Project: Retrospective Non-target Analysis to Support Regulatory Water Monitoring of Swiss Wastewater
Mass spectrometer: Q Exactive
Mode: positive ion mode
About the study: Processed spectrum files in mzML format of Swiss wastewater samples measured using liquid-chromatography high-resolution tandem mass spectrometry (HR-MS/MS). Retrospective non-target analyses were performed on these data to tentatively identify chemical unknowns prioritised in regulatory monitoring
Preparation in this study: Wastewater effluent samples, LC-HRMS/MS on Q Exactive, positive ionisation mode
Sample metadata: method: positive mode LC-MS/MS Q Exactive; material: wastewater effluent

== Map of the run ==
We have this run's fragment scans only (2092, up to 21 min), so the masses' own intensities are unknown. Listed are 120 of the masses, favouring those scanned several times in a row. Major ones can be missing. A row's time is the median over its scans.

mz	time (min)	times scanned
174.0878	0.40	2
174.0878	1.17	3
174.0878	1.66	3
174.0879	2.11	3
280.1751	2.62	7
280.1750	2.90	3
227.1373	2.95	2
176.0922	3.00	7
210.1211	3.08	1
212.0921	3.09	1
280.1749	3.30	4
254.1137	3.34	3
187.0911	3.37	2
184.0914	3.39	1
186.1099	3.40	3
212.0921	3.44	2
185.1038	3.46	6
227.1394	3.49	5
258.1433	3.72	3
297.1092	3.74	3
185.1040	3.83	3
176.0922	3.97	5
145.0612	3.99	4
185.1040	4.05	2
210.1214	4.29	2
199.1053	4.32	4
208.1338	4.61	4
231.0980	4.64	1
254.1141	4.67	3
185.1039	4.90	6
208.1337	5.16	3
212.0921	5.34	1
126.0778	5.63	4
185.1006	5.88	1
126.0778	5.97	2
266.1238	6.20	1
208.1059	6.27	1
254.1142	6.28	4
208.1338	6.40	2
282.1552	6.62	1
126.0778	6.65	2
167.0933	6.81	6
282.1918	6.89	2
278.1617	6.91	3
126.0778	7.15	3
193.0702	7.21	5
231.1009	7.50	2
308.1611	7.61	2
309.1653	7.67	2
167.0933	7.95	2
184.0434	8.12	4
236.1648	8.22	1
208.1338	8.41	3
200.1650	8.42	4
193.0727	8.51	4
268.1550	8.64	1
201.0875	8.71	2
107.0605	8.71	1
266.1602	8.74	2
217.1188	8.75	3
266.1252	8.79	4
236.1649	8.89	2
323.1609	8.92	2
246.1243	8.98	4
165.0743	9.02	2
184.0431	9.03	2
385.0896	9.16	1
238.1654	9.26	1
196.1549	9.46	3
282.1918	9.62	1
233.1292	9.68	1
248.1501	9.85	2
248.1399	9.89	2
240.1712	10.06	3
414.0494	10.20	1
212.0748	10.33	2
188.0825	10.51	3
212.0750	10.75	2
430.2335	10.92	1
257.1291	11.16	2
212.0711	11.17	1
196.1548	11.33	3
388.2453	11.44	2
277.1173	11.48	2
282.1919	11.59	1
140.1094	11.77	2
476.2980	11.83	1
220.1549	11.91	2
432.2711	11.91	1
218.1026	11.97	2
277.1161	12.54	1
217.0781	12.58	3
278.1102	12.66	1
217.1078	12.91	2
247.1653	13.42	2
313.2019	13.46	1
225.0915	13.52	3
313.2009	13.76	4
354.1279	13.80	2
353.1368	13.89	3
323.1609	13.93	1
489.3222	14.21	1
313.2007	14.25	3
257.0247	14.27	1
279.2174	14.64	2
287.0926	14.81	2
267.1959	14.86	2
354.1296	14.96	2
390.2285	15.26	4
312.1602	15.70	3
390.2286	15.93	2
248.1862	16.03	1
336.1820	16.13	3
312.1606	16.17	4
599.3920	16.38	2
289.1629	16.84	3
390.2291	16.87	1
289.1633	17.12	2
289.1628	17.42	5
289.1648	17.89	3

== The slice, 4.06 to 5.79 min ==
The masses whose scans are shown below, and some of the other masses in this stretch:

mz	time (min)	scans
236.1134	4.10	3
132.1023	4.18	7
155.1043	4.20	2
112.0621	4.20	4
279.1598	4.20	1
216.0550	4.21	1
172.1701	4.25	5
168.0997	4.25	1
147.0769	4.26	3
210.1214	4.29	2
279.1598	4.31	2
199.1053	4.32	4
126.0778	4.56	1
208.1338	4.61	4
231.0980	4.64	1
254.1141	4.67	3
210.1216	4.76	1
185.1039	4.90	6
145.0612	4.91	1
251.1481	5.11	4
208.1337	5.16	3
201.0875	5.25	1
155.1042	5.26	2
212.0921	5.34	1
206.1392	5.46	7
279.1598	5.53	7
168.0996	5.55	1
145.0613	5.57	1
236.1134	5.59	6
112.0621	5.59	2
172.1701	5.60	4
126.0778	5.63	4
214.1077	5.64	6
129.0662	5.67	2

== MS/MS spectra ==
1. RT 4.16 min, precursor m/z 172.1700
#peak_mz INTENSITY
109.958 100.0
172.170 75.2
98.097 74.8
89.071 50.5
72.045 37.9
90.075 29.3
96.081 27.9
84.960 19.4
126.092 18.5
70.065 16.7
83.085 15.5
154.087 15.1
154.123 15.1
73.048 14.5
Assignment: Tentative composition C10H22NO+.

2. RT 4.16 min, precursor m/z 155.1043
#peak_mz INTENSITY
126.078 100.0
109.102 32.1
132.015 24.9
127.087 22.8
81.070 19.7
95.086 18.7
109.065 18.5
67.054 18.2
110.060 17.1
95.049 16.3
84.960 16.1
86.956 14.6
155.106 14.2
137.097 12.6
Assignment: Composition C5H11N6+; not identified further. Another ion of the same compound would help confirm this.

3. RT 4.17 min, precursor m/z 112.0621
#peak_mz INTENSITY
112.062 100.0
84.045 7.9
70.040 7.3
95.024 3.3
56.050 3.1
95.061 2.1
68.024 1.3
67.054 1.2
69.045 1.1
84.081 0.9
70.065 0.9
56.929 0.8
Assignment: Composition C3H6N5+; not identified further.

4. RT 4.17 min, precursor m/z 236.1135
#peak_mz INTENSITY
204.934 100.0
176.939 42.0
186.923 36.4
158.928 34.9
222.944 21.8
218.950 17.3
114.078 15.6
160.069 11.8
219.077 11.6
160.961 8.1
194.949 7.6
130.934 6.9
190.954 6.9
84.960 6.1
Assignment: Likely inorganic or metal-containing ion. (p = 0.80)

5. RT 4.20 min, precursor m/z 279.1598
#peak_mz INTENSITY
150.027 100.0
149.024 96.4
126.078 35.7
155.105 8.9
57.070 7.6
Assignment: Composition C16H23O4+; not identified further. Much of the strong signal is not assigned to this ion.

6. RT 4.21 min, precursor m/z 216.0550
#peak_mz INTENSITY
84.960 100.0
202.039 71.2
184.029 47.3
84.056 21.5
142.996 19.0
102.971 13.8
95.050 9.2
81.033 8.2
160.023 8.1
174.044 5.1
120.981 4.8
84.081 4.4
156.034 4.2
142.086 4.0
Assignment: Reads as calcium adduct ion (CaC7H14NO4+). (p = 0.68)

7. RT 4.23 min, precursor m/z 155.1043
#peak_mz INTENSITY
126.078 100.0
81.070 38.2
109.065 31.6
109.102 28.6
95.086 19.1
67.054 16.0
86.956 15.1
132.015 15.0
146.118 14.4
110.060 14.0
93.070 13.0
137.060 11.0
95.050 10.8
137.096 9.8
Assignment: Tentative composition C5H11N6+. Another ion of the same compound would help confirm this.

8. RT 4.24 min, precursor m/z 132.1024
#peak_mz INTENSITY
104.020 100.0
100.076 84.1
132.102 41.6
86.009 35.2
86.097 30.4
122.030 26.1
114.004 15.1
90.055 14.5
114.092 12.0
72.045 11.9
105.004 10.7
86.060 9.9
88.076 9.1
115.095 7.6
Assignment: C6H14NO2+; most likely C6H13NO2 as [M+H]+. No structure assigned.

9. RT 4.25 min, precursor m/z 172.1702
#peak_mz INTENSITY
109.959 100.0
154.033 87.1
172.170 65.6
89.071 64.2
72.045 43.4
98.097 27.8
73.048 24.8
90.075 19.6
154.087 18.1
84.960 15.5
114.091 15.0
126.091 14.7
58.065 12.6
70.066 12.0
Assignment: Tentative composition C10H22NO+. The call may need more than this one scan.

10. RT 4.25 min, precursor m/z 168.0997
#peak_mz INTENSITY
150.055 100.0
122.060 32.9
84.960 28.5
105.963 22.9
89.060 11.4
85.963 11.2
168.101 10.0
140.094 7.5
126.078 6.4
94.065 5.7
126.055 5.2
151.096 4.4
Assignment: Tentative composition C5H10N7+. The call may need more than this one scan. Much of the strong signal is not assigned to this ion.

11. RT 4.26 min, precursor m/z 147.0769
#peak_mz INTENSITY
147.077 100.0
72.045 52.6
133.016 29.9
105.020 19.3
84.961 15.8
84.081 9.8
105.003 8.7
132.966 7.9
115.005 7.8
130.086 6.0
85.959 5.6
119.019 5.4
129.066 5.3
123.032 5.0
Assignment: C5H11N2O3+; most likely C5H10N2O3 as [M+H]+. No structure assigned.

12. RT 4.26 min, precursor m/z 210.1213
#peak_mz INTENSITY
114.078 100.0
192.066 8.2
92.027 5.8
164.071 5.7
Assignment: Tentative composition C6H12N9+. The call may need more than this one scan. (p = 0.80)

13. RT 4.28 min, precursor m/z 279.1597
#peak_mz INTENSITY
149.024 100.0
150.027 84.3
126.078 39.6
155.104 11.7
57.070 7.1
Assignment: Tentatively Dibutyl phthalate, CCCCOC(=O)c1ccccc1C(=O)OCCCC or a related isomer (C16H22O4, [M+H]+). Much of the strong signal is not assigned to this ion.

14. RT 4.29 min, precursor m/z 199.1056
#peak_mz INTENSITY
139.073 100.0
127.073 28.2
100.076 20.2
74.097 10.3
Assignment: Tentative composition C5H11N8O+. (p = 0.64).
Ranked candidates for C5H10N8O [M+H]+:
0.16 NC(=O)NCNc1nc(N)nc(N)n1 (in silico)
0.84 not listed

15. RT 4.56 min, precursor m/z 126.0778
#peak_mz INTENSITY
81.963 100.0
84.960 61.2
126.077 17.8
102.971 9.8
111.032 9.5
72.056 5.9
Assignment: C4H8N5+; most likely C4H7N5 as [M+H]+. No structure assigned. Much of the strong signal is not assigned to this ion.

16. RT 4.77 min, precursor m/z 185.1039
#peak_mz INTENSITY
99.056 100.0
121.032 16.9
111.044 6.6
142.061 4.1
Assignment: Composition C7H13N4O2+; not identified further. (p = 0.91).
Annotated peaks:
142.061 C5H8N3O2+ (C2H5N lost)
99.056 C4H7N2O+ (C3H6N2O lost)

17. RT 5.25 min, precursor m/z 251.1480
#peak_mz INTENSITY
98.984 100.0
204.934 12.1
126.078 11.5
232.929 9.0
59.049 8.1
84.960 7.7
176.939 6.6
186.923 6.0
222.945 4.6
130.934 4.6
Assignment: Likely inorganic or metal-containing ion. (p = 0.80)

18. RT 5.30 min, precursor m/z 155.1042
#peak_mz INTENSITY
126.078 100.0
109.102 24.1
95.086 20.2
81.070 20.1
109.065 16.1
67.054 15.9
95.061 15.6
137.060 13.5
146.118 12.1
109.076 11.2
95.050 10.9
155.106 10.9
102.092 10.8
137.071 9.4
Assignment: Fragments with one fitting formula: 109.076 C6H9N2+, 109.065 C7H9O+, 102.092 C5H12NO+, 95.061 C5H7N2+, 95.050 C6H7O+, 81.070 C6H9+.

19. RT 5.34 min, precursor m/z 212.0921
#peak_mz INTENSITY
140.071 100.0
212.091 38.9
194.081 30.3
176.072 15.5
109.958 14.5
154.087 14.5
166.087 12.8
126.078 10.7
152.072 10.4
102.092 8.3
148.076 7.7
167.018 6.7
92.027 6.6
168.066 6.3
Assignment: C10H14NO4+; most likely C10H13NO4 as [M+H]+. No structure assigned. (p = 0.80).
Annotated peaks:
212.091 C10H14NO4+ (precursor)
194.081 C10H12NO3+ (H2O lost)
176.072 C10H10NO2+ (2 H2O lost)
168.066 C8H10NO3+ (C2H4O lost)
166.087 C9H12NO2+ (CH2O2 lost)
154.087 C8H12NO2+ (C2H2O2 lost)
152.072 C8H10NO2+ (C2H4O2 lost)
148.076 C9H10NO+ (CH2O2 + H2O lost)
140.071 C7H10NO2+ (C3H4O2 lost)

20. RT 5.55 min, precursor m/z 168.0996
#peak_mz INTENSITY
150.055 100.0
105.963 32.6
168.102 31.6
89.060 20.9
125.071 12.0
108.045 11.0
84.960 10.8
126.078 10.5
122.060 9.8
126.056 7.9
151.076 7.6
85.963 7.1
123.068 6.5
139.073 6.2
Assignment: Tentative composition C5H10N7+. The call may need more than this one scan.

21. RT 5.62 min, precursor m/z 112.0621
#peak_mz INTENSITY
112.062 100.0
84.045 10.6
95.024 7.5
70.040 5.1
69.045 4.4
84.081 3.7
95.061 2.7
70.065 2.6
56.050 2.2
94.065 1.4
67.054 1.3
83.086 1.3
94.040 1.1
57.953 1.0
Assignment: Composition C3H6N5+; not identified further.

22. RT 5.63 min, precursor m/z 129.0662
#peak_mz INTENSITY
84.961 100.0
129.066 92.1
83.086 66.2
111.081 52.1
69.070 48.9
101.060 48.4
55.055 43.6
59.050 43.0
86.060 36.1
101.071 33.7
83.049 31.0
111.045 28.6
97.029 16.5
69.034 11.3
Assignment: Losses from the precursor: CO to 101.071, HNCO to 86.060. Fragments with one fitting formula: 101.071 C4H9N2O+, 101.060 C5H9O2+, 97.029 C5H5O2+, 86.060 C4H8NO+, 83.049 C5H7O+, 69.034 C4H5O+, 59.050 C3H7O+, 55.055 C4H7+.

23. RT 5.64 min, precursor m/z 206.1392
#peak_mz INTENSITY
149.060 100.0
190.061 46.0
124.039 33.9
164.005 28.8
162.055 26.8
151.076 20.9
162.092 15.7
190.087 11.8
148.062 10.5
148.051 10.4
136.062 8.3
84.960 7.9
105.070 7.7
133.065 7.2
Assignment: Fragments with one fitting formula: 148.062 C6H6N5+, 136.062 C5H6N5+.

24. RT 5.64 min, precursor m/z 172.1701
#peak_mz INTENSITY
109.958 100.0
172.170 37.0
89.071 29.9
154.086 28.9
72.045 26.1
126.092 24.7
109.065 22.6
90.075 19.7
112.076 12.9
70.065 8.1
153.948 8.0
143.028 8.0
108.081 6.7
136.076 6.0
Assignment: Tentative composition C10H22NO+. Much of the strong signal is not assigned to this ion.

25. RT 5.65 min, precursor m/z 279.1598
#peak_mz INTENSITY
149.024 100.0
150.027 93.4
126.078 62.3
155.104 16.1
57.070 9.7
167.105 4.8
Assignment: C16H23O4+; most likely C16H22O4 as [M+H]+. No structure assigned. Much of the strong signal is not assigned to this ion.

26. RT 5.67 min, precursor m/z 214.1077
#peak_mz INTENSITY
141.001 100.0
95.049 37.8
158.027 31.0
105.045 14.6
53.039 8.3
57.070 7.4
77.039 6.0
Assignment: Fragments with one fitting formula: 105.045 C6H5N2+, 95.049 C6H7O+, 77.039 C6H5+, 57.070 C4H9+, 53.039 C4H5+.

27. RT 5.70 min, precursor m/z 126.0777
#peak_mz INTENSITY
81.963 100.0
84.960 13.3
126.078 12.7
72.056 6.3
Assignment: Tentative composition C4H8N5+. The call may need more than this one scan. Much of the strong signal is not assigned to this ion.

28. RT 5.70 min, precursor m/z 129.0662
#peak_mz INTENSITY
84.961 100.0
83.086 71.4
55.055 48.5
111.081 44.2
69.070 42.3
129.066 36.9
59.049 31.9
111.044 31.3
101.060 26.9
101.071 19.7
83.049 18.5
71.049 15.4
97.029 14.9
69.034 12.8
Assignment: Composition C5H9N2O2+; not identified further.

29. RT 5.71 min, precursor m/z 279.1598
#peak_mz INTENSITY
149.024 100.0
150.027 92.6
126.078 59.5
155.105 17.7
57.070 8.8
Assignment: C16H23O4+; most likely C16H22O4 as [M+H]+. No structure assigned. Much of the strong signal is not assigned to this ion.

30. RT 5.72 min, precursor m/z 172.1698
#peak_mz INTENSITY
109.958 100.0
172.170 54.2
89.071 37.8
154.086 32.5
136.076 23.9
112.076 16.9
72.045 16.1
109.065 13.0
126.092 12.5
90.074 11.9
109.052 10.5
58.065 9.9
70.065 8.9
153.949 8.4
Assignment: Tentative composition C10H22NO+. Much of the strong signal is not assigned to this ion.

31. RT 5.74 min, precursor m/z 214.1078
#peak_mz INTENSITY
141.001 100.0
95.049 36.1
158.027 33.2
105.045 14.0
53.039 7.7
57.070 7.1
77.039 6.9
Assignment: Tentative composition C10H16NO4+. The call may need more than this one scan. Much of the strong signal is not assigned to this ion.

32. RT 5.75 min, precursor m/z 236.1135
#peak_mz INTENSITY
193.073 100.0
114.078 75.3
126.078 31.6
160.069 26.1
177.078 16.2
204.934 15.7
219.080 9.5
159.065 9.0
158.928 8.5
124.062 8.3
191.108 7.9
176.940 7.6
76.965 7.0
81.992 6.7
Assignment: Tentative composition C9H18NO6+. The call may need more than this one scan. Much of the strong signal is not assigned to this ion.

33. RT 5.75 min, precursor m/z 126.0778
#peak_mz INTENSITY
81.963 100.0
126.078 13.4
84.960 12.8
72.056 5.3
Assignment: Tentative composition C4H8N5+. Possibly formed in the source. Much of the strong signal is not assigned to this ion.

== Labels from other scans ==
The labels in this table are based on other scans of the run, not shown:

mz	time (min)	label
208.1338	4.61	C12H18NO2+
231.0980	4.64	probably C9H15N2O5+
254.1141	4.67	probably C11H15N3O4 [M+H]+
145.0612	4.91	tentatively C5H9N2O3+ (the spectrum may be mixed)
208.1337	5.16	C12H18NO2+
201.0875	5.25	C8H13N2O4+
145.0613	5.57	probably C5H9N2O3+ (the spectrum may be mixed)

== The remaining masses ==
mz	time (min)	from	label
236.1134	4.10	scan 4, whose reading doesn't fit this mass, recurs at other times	no label (perhaps background, or a peak's tail)
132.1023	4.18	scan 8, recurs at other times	probably C6H13NO2 [M+H]+ (perhaps background, or a peak's tail)
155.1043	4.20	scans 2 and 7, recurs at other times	probably C5H11N6+ (perhaps background, or a peak's tail)
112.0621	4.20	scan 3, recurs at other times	probably C3H6N5+ (perhaps background, or a peak's tail)
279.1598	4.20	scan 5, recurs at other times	probably C16H23O4+ (the spectrum may be mixed) (perhaps background, or a peak's tail)
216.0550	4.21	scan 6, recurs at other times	probably a calcium adduct ion (perhaps background, or a peak's tail)
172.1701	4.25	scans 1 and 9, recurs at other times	tentatively C10H22NO+ (perhaps background, or a peak's tail)
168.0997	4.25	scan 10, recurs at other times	tentatively C5H10N7+ (the spectrum may be mixed) (perhaps background, or a peak's tail)
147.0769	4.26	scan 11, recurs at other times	probably C5H10N2O3 [M+H]+ (perhaps background, or a peak's tail)
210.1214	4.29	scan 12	tentatively C6H12N9+
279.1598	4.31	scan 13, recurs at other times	tentatively Dibutyl phthalate or an isomer, C16H22O4 [M+H]+ (the spectrum may be mixed), usually a lab contaminant (perhaps background, or a peak's tail)
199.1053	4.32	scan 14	tentatively C5H11N8O+
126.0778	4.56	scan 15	probably C4H7N5 [M+H]+ (the spectrum may be mixed)
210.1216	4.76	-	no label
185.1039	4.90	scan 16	C7H13N4O2+
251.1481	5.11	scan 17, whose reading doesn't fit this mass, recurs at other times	no label (perhaps background, or a peak's tail)
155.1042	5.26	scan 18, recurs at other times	no label (perhaps background, or a peak's tail)
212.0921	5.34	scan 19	probably C10H13NO4 [M+H]+
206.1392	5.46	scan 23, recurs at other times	no label (perhaps background, or a peak's tail)
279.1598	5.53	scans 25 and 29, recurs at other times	probably C16H22O4 [M+H]+ (the spectrum may be mixed) (perhaps background, or a peak's tail)
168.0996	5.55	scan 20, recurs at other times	tentatively C5H10N7+ (perhaps background, or a peak's tail)
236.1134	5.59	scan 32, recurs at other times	tentatively C9H18NO6+ (the spectrum may be mixed) (perhaps background, or a peak's tail)
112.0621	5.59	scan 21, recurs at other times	probably C3H6N5+ (perhaps background, or a peak's tail)
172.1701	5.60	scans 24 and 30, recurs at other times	tentatively C10H22NO+ (the spectrum may be mixed) (perhaps background, or a peak's tail)
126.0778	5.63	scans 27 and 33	tentatively C4H8N5+ (the spectrum may be mixed)
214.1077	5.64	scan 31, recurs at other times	tentatively C10H16NO4+ (the spectrum may be mixed) (perhaps background, or a peak's tail)
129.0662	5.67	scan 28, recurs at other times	probably C5H9N2O2+ (perhaps background, or a peak's tail)